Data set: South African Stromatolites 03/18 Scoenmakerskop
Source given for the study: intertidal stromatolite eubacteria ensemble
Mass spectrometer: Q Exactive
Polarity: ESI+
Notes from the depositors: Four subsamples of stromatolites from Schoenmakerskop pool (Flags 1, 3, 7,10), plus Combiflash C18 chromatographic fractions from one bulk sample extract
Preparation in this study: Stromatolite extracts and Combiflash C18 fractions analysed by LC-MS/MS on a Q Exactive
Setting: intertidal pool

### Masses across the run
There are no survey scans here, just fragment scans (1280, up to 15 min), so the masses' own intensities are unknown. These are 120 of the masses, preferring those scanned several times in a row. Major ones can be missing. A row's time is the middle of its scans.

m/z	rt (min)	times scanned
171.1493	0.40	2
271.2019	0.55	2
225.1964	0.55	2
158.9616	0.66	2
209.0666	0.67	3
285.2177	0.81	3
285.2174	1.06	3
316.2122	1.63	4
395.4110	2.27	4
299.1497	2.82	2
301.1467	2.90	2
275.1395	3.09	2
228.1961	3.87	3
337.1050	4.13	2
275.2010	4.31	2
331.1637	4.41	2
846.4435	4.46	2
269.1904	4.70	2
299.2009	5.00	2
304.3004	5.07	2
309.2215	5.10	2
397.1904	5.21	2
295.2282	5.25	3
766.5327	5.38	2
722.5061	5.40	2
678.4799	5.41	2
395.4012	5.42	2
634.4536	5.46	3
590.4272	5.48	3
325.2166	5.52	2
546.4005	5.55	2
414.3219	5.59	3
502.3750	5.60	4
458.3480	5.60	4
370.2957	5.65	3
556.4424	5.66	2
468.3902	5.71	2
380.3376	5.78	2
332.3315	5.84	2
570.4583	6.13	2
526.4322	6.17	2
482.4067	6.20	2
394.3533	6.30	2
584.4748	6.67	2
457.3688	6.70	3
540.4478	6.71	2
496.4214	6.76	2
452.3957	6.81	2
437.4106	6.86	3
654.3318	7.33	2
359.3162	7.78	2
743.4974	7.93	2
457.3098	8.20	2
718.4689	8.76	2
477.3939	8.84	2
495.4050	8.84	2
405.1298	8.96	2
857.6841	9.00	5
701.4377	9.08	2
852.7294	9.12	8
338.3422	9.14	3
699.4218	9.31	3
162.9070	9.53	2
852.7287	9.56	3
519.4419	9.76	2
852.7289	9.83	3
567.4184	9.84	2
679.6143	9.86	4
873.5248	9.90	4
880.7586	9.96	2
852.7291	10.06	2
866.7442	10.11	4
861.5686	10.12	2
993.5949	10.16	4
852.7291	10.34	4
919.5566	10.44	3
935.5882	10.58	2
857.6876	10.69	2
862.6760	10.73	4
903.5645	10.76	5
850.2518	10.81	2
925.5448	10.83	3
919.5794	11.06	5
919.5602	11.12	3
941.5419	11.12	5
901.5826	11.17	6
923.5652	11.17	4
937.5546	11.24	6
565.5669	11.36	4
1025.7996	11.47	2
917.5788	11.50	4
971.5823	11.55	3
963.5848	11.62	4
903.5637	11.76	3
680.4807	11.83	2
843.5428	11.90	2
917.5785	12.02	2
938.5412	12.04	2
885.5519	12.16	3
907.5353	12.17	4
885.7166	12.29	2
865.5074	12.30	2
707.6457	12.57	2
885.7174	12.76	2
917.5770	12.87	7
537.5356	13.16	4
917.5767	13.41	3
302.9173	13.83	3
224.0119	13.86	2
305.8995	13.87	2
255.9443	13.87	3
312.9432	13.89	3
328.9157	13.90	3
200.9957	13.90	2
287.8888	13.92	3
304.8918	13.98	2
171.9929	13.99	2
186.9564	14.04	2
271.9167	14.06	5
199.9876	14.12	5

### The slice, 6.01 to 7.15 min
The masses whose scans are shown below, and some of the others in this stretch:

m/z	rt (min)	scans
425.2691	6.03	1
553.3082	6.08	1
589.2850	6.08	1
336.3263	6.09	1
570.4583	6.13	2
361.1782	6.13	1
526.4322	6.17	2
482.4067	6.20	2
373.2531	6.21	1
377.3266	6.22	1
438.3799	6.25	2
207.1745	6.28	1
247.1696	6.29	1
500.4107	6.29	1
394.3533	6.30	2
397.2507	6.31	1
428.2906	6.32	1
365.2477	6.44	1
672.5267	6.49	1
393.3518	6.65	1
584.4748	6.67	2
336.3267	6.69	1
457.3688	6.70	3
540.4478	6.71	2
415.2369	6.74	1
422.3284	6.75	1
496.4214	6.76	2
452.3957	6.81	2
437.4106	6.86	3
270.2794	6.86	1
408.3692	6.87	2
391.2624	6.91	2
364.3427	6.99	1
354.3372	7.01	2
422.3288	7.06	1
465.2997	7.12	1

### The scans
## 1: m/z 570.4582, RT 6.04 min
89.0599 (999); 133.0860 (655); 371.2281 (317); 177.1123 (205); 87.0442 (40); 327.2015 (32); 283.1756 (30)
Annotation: Likely formula C29H60O9 ([M+NH4]+, ion C29H64NO9+).
Assigned peaks:
- 371.2281 = C16H35O9+ loss of C13H29N
- 177.1123 = C8H17O4+
- 133.0860 = C6H13O3+
- 89.0599 = C4H9O2+
Structure candidates for C29H60O9 [M+NH4]+, most likely first:
- CCCCCCCCCCCC(C)OCCOCCOCCOCCOCCOCCOCCOCCO: 26%
- CCCCCCCCCCCCCOCCOCCOCCOCCOCCOCCOCCOCCO: 14%
- CCCCCCCCCCC(CC)OCCOCCOCCOCCOCCOCCOCCOCCO (in silico): 4%
- CCCCCCC(CCCCCC)OCCOCCOCCOCCOCCOCCOCCOCCO (in silico): 3%
- not listed: 53%

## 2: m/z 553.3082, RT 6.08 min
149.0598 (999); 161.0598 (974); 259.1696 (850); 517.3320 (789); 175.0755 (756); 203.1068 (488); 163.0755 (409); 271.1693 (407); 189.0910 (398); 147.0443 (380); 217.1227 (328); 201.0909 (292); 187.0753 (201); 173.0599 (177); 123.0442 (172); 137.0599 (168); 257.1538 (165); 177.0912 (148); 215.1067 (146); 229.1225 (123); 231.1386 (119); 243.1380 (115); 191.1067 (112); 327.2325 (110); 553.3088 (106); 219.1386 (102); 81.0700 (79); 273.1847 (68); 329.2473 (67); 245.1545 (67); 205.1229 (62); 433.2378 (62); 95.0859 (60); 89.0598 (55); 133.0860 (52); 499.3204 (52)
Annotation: Mass differences fit HCl to 517.3320. By mass alone: 137.0599 C8H9O2+, 133.0860 C6H13O3+, 123.0442 C7H7O2+, 95.0859 C7H11+, 89.0598 C4H9O2+, 81.0700 C6H9+. No confident formula. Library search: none.

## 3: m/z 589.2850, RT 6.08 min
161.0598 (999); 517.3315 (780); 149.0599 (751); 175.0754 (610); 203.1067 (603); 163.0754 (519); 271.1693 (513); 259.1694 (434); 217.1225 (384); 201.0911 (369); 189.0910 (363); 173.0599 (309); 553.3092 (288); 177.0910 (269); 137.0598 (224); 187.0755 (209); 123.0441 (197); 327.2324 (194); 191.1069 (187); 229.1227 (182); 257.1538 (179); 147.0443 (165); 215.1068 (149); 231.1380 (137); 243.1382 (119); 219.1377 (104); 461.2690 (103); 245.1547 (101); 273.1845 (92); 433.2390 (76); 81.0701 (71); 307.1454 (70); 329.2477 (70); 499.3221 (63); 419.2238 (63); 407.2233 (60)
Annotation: Mass differences fit HCl to 553.3092. By mass alone: 123.0441 C7H7O2+, 81.0701 C6H9+. No confident formula. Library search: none.

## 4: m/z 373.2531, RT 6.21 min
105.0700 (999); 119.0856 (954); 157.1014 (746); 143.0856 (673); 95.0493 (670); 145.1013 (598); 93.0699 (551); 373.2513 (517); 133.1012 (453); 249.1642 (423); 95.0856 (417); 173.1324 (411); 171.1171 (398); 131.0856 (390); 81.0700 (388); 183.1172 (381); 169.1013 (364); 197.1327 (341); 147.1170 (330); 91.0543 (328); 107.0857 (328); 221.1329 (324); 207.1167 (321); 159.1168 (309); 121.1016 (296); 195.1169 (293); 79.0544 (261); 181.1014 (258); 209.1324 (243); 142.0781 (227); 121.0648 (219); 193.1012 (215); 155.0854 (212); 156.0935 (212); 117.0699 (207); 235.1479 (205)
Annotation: Tentative composition C27H33O+. This ion alone may not settle the call.
Assigned peaks:
- 373.2513 = C27H33O+ precursor
- 249.1642 = C19H21+ loss of C8H12O
- 235.1479 = C18H19+ loss of C9H14O
- 221.1329 = C17H17+ loss of C10H16O
- 209.1324 = C16H17+ loss of C11H16O
- 207.1167 = C16H15+ loss of C11H18O
- 197.1327 = C15H17+ loss of C12H16O
- 195.1169 = C15H15+ loss of C12H18O
- 193.1012 = C15H13+ loss of C12H20O
- 183.1172 = C14H15+ loss of C13H18O
- 181.1014 = C14H13+ loss of C13H20O
- 173.1324 = C13H17+
- 171.1171 = C13H15+
- 169.1013 = C13H13+
- 159.1168 = C12H15+
- 157.1014 = C12H13+
- 156.0935 = C12H12+•
- 155.0854 = C12H11+
- 147.1170 = C11H15+
- 145.1013 = C11H13+
- 143.0856 = C11H11+
- 142.0781 = C11H10+•
- 133.1012 = C10H13+
- 131.0856 = C10H11+
- 121.1016 = C9H13+
- 121.0648 = C8H9O+
- 119.0856 = C9H11+
- 117.0699 = C9H9+
- 107.0857 = C8H11+
- 105.0700 = C8H9+
- 95.0856 = C7H11+
- 95.0493 = C6H7O+
- 93.0699 = C7H9+
- 91.0543 = C7H7+
- 81.0700 = C6H9+
- 79.0544 = C6H7+

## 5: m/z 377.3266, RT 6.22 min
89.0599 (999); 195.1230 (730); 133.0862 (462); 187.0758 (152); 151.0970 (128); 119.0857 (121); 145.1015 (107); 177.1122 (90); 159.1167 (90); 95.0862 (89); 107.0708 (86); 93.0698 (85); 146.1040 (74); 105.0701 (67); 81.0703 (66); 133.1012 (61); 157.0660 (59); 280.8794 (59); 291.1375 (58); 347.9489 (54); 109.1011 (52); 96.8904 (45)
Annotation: Likely formula C21H44O5 ([M+H]+, ion C21H45O5+). Likely class: Organooxygen compounds.
Assigned peaks:
- 195.1230 = C8H19O5+ loss of C13H26
- 159.1167 = C12H15+
- 151.0970 = C6H15O4+
- 145.1015 = C11H13+
- 133.1012 = C10H13+
- 119.0857 = C9H11+
- 109.1011 = C8H13+
- 107.0708 = C4H11O3+
- 105.0701 = C8H9+
- 95.0862 = C7H11+
- 93.0698 = C7H9+
- 81.0703 = C6H9+
Structure candidates for C21H44O5 [M+H]+, most likely first:
- 2-[2-[2-(2-tridecoxyethoxy)ethoxy]ethoxy]ethanol, CCCCCCCCCCCCCOCCOCCOCCOCCO: 51%
- not listed: 49%

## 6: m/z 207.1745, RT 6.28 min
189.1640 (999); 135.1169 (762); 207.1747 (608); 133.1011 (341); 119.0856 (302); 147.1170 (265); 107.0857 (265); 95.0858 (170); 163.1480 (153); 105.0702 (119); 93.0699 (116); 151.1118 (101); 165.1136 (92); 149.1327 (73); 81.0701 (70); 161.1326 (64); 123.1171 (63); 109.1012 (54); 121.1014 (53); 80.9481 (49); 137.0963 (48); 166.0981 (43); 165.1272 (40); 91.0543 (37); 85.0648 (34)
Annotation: The ion is C14H23O+.
Assigned peaks:
- 207.1747 = C14H23O+ precursor
- 189.1640 = C14H21+ loss of H2O
- 165.1272 = C11H17O+ loss of C3H6
- 163.1480 = C12H19+ loss of C2H4O
- 161.1326 = C12H17+ loss of C2H6O
- 151.1118 = C10H15O+ loss of C4H8
- 149.1327 = C11H17+ loss of C3H6O
- 147.1170 = C11H15+ loss of C3H8O
- 137.0963 = C9H13O+ loss of C5H10
- 135.1169 = C10H15+ loss of C4H8O
- 133.1011 = C10H13+ loss of C4H10O
- 123.1171 = C9H15+ loss of C5H8O
- 121.1014 = C9H13+ loss of C5H10O
- 119.0856 = C9H11+ loss of C5H12O
- 109.1012 = C8H13+ loss of C6H10O
- 107.0857 = C8H11+ loss of C6H12O
- 105.0702 = C8H9+ loss of C6H14O
- 95.0858 = C7H11+ loss of C7H12O
- 93.0699 = C7H9+ loss of C7H14O
- 81.0701 = C6H9+ loss of C8H14O

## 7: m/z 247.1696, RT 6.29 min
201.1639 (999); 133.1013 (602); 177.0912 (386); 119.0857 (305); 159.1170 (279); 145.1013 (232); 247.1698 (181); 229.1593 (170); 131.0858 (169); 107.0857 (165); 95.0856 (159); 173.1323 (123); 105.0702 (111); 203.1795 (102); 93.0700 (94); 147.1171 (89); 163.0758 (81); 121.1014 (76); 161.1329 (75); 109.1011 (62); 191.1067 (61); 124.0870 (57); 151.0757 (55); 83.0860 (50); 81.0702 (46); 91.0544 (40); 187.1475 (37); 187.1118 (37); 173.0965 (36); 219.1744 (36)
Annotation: The ion is C16H23O2+.
Assigned peaks:
- 247.1698 = C16H23O2+ precursor
- 229.1593 = C16H21O+ loss of H2O
- 203.1795 = C15H23+ loss of CO2
- 201.1639 = C15H21+ loss of CH2O2
- 191.1067 = C12H15O2+ loss of C4H8
- 177.0912 = C11H13O2+ loss of C5H10
- 173.1323 = C13H17+ loss of C3H6O2
- 163.0758 = C10H11O2+ loss of C6H12
- 161.1329 = C12H17+ loss of C4H6O2
- 159.1170 = C12H15+ loss of C4H8O2
- 151.0757 = C9H11O2+ loss of C7H12
- 147.1171 = C11H15+ loss of C5H8O2
- 145.1013 = C11H13+ loss of C5H10O2
- 133.1013 = C10H13+ loss of C6H10O2
- 131.0858 = C10H11+ loss of C6H12O2
- 121.1014 = C9H13+ loss of C7H10O2
- 119.0857 = C9H11+ loss of C7H12O2
- 109.1011 = C8H13+ loss of C8H10O2
- 107.0857 = C8H11+ loss of C8H12O2
- 105.0702 = C8H9+ loss of C8H14O2
- 95.0856 = C7H11+ loss of C9H12O2
- 93.0700 = C7H9+ loss of C9H14O2
- 91.0544 = C7H7+ loss of C9H16O2
- 83.0860 = C6H11+ loss of C10H12O2
- 81.0702 = C6H9+ loss of C10H14O2

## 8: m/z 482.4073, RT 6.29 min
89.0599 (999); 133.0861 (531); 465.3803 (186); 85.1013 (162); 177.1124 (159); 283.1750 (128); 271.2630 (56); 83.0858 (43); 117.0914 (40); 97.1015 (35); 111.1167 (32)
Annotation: Likely formula C25H52O7 ([M+NH4]+, ion C25H56NO7+).
Assigned peaks:
- 465.3803 = C25H53O7+ loss of NH3
- 283.1750 = C12H27O7+ loss of C13H29N
- 85.1013 = C6H13+
- 83.0858 = C6H11+

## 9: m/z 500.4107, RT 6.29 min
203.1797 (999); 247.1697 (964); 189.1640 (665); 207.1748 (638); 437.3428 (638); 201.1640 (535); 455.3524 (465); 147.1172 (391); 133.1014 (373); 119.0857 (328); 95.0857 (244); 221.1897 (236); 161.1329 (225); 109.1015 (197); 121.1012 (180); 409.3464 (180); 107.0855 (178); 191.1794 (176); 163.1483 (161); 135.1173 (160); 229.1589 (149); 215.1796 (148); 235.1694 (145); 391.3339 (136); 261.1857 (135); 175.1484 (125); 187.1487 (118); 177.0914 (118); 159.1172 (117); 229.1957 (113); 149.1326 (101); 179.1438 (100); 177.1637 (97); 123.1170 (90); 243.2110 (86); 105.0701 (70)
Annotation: The ion is C32H54NO3+.
Assigned peaks:
- 455.3524 = C30H47O3+ loss of C2H7N
- 437.3428 = C30H45O2+
- 409.3464 = C29H45O+ loss of C3H9NO2
- 261.1857 = C17H25O2+
- 247.1697 = C16H23O2+
- 243.2110 = C18H27+
- 235.1694 = C15H23O2+
- 229.1957 = C17H25+
- 229.1589 = C16H21O+
- 221.1897 = C15H25O+
- 215.1796 = C16H23+
- 207.1748 = C14H23O+
- 203.1797 = C15H23+
- 201.1640 = C15H21+
- 191.1794 = C14H23+
- 189.1640 = C14H21+
- 187.1487 = C14H19+
- 179.1438 = C12H19O+
- 177.1637 = C13H21+
- 177.0914 = C11H13O2+
- 175.1484 = C13H19+
- 163.1483 = C12H19+
- 161.1329 = C12H17+
- 159.1172 = C12H15+
- 149.1326 = C11H17+
- 147.1172 = C11H15+
- 135.1173 = C10H15+
- 133.1014 = C10H13+
- 123.1170 = C9H15+
- 121.1012 = C9H13+
- 119.0857 = C9H11+
- 109.1015 = C8H13+
- 107.0855 = C8H11+
- 105.0701 = C8H9+
- 95.0857 = C7H11+

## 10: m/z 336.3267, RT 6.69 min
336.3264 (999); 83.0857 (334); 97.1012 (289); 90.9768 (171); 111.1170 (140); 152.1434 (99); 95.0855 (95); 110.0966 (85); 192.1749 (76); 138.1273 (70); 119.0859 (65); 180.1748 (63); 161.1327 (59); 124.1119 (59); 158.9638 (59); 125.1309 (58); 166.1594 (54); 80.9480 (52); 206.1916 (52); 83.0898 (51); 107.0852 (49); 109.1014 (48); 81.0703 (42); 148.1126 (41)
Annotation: Tentative composition C22H42NO+.
Assigned peaks:
- 336.3264 = C22H42NO+ precursor
- 206.1916 = C14H24N+ loss of C8H18O
- 192.1749 = C13H22N+ loss of C9H20O
- 180.1748 = C12H22N+ loss of C10H20O
- 166.1594 = C11H20N+ loss of C11H22O
- 161.1327 = C12H17+
- 152.1434 = C10H18N+ loss of C12H24O
- 148.1126 = C10H14N+
- 138.1273 = C9H16N+ loss of C13H26O
- 124.1119 = C8H14N+
- 119.0859 = C9H11+
- 111.1170 = C8H15+
- 110.0966 = C7H12N+
- 109.1014 = C8H13+
- 107.0852 = C8H11+
- 97.1012 = C7H13+
- 95.0855 = C7H11+
- 83.0857 = C6H11+
- 81.0703 = C6H9+

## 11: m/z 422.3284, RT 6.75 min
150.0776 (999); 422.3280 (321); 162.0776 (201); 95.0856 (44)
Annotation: The ion is C26H40N5+.
Assigned peaks:
- 422.3280 = C26H40N5+ precursor
- 162.0776 = C7H8N5+
- 150.0776 = C6H8N5+
- 95.0856 = C7H11+
Structure candidates for C26H40N5 [M]+, most likely first:
- agelasine D, C=C1CCC2C(C)(C)CCCC2(C)C1CCC(C)=CCn1c[n+](C)c2ncnc(N)c21: 4%
- CC(=CCn1c[n+](C)c2ncnc(N)c21)CCC1(C)C(C)CCC2(C)C(C)C=CCC21: 3%
- CC(=CCn1c[n+](C)c2c(N)ncnc21)CCC1(C)C(C)CCC2(C)C(C)=CCCC21: 3%
- not listed: 90%

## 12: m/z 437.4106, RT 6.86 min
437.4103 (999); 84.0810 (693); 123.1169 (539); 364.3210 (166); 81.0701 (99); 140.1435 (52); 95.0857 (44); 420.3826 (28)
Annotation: Likely formula C27H52N2O2 ([M+H]+, ion C27H53N2O2+).
Assigned peaks:
- 437.4103 = C27H53N2O2+ precursor
- 420.3826 = C27H50NO2+ loss of NH3
- 364.3210 = C23H42NO2+ loss of C4H11N
- 140.1435 = C9H18N+
- 123.1169 = C9H15+
- 95.0857 = C7H11+
- 84.0810 = C5H10N+
- 81.0701 = C6H9+
Structure candidates for C27H52N2O2 [M+H]+, most likely first:
- CCCCCCCCCCCCCCCCC(=O)C(=O)NC1CC(C)(C)NC(C)(C)C1 (in silico): 13%
- CCCCCCC(O)CC=CCCCCCCCC(=O)NC1CC(C)(C)NC(C)(C)C1 (in silico): 7%
- not listed: 80%

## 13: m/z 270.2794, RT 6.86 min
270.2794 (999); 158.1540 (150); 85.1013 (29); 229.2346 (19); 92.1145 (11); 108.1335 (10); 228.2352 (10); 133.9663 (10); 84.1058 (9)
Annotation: The ion is C17H36NO+.
Assigned peaks:
- 270.2794 = C17H36NO+ precursor
- 158.1540 = C9H20NO+ loss of C8H16
- 85.1013 = C6H13+ loss of C11H23NO
Structure candidates for C17H35NO [M+H]+, most likely first:
- Capsi-amide, CC(=O)NCCCCCCCCCCCCC(C)C: 12%
- N-(propan-2-yl)tetradecanamide, CCCCCCCCCCCCCC(=O)NC(C)C: 9%
- not listed: 79%

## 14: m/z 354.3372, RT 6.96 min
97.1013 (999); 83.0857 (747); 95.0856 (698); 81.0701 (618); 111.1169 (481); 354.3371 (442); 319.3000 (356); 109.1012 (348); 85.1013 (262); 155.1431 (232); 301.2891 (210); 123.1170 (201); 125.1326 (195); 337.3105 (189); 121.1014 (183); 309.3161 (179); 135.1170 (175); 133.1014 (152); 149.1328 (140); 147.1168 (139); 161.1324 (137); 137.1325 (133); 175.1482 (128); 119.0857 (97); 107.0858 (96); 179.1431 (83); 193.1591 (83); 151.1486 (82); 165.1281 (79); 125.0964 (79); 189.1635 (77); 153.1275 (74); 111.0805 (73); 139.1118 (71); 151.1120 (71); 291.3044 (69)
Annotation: The ion is C22H44NO2+.
Assigned peaks:
- 354.3371 = C22H44NO2+ precursor
- 337.3105 = C22H41O2+ loss of NH3
- 319.3000 = C22H39O+ loss of H2O + NH3
- 309.3161 = C21H41O+ loss of CH3NO
- 301.2891 = C22H37+ loss of 2 H2O + NH3
- 291.3044 = C21H39+ loss of CH5NO2
- 193.1591 = C13H21O+
- 189.1635 = C14H21+
- 179.1431 = C12H19O+
- 175.1482 = C13H19+
- 165.1281 = C11H17O+
- 161.1324 = C12H17+
- 155.1431 = C10H19O+ loss of C12H25NO
- 153.1275 = C10H17O+
- 151.1486 = C11H19+
- 151.1120 = C10H15O+
- 149.1328 = C11H17+
- 147.1168 = C11H15+
- 139.1118 = C9H15O+
- 137.1325 = C10H17+
- 135.1170 = C10H15+
- 133.1014 = C10H13+
- 125.1326 = C9H17+
- 125.0964 = C8H13O+
- 123.1170 = C9H15+
- 121.1014 = C9H13+
- 119.0857 = C9H11+
- 111.1169 = C8H15+
- 111.0805 = C7H11O+
- 109.1012 = C8H13+
- 107.0858 = C8H11+
- 97.1013 = C7H13+
- 95.0856 = C7H11+
- 85.1013 = C6H13+
- 83.0857 = C6H11+
- 81.0701 = C6H9+

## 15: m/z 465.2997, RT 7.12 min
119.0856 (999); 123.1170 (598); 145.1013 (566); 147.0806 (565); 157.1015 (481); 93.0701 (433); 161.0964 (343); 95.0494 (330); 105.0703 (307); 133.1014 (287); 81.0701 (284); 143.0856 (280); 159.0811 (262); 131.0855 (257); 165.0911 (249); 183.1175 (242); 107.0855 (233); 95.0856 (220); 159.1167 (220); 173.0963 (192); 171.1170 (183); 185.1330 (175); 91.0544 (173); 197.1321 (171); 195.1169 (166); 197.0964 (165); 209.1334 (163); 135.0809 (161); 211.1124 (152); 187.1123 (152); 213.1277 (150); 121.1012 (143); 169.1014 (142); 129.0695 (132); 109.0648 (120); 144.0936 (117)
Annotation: Tentative composition C30H41O4+.
Assigned peaks:
- 213.1277 = C15H17O+
- 211.1124 = C15H15O+
- 209.1334 = C16H17+
- 197.1321 = C15H17+
- 197.0964 = C14H13O+
- 195.1169 = C15H15+
- 187.1123 = C13H15O+
- 185.1330 = C14H17+
- 183.1175 = C14H15+
- 173.0963 = C12H13O+
- 171.1170 = C13H15+
- 169.1014 = C13H13+
- 165.0911 = C10H13O2+
- 161.0964 = C11H13O+
- 159.1167 = C12H15+
- 159.0811 = C11H11O+
- 157.1015 = C12H13+
- 147.0806 = C10H11O+
- 145.1013 = C11H13+
- 144.0936 = C11H12+•
- 143.0856 = C11H11+
- 135.0809 = C9H11O+
- 133.1014 = C10H13+
- 131.0855 = C10H11+
- 129.0695 = C10H9+
- 123.1170 = C9H15+
- 121.1012 = C9H13+
- 119.0856 = C9H11+
- 109.0648 = C7H9O+
- 107.0855 = C8H11+
- 105.0703 = C8H9+
- 95.0856 = C7H11+
- 95.0494 = C6H7O+
- 93.0701 = C7H9+
- 91.0544 = C7H7+
- 81.0701 = C6H9+

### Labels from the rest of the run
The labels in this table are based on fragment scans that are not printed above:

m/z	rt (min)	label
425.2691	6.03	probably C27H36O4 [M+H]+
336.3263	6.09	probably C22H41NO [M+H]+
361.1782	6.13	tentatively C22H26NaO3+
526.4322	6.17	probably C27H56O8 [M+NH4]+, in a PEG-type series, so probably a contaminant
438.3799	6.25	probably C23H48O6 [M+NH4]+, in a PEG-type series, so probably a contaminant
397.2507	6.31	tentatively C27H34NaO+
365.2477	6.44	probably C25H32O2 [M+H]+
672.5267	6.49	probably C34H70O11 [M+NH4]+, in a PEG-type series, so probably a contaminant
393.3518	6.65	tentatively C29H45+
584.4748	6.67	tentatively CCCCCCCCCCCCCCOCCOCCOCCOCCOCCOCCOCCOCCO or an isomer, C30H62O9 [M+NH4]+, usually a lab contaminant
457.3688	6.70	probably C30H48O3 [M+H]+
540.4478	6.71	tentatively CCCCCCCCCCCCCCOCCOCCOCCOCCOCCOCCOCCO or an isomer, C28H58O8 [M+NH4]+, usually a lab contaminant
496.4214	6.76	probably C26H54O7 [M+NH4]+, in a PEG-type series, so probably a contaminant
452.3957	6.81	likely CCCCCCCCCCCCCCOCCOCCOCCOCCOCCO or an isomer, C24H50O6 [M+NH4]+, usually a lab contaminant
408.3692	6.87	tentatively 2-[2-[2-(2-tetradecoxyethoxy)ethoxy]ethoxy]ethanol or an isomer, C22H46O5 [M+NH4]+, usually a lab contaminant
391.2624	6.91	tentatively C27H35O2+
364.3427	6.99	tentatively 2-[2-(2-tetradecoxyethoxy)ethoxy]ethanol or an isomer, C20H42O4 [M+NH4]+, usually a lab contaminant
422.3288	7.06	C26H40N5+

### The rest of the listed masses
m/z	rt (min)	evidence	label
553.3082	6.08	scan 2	unknown
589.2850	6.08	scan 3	unknown
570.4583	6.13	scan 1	probably C29H60O9 [M+NH4]+, in a PEG-type series, so probably a contaminant
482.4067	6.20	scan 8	probably C25H52O7 [M+NH4]+, in a PEG-type series, so probably a contaminant
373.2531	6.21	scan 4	tentatively C27H33O+
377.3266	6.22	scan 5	probably C21H44O5 [M+H]+
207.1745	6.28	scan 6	C14H23O+
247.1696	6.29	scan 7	C16H23O2+
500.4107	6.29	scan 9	C32H54NO3+
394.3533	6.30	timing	probably [M+NH4]+ of the molecule that gives 377.3266 (C21H44O5)
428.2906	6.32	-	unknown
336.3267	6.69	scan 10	tentatively C22H42NO+
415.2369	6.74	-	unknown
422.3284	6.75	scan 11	C26H40N5+
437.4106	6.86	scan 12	probably C27H52N2O2 [M+H]+
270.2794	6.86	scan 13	C17H36NO+
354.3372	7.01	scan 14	C22H44NO2+
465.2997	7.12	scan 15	tentatively C30H41O4+

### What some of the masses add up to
- At 6.22 min, 2 masses probably come from one molecule, C21H44O5: 377.3266 [M+H]+ and 394.3533 [M+NH4]+.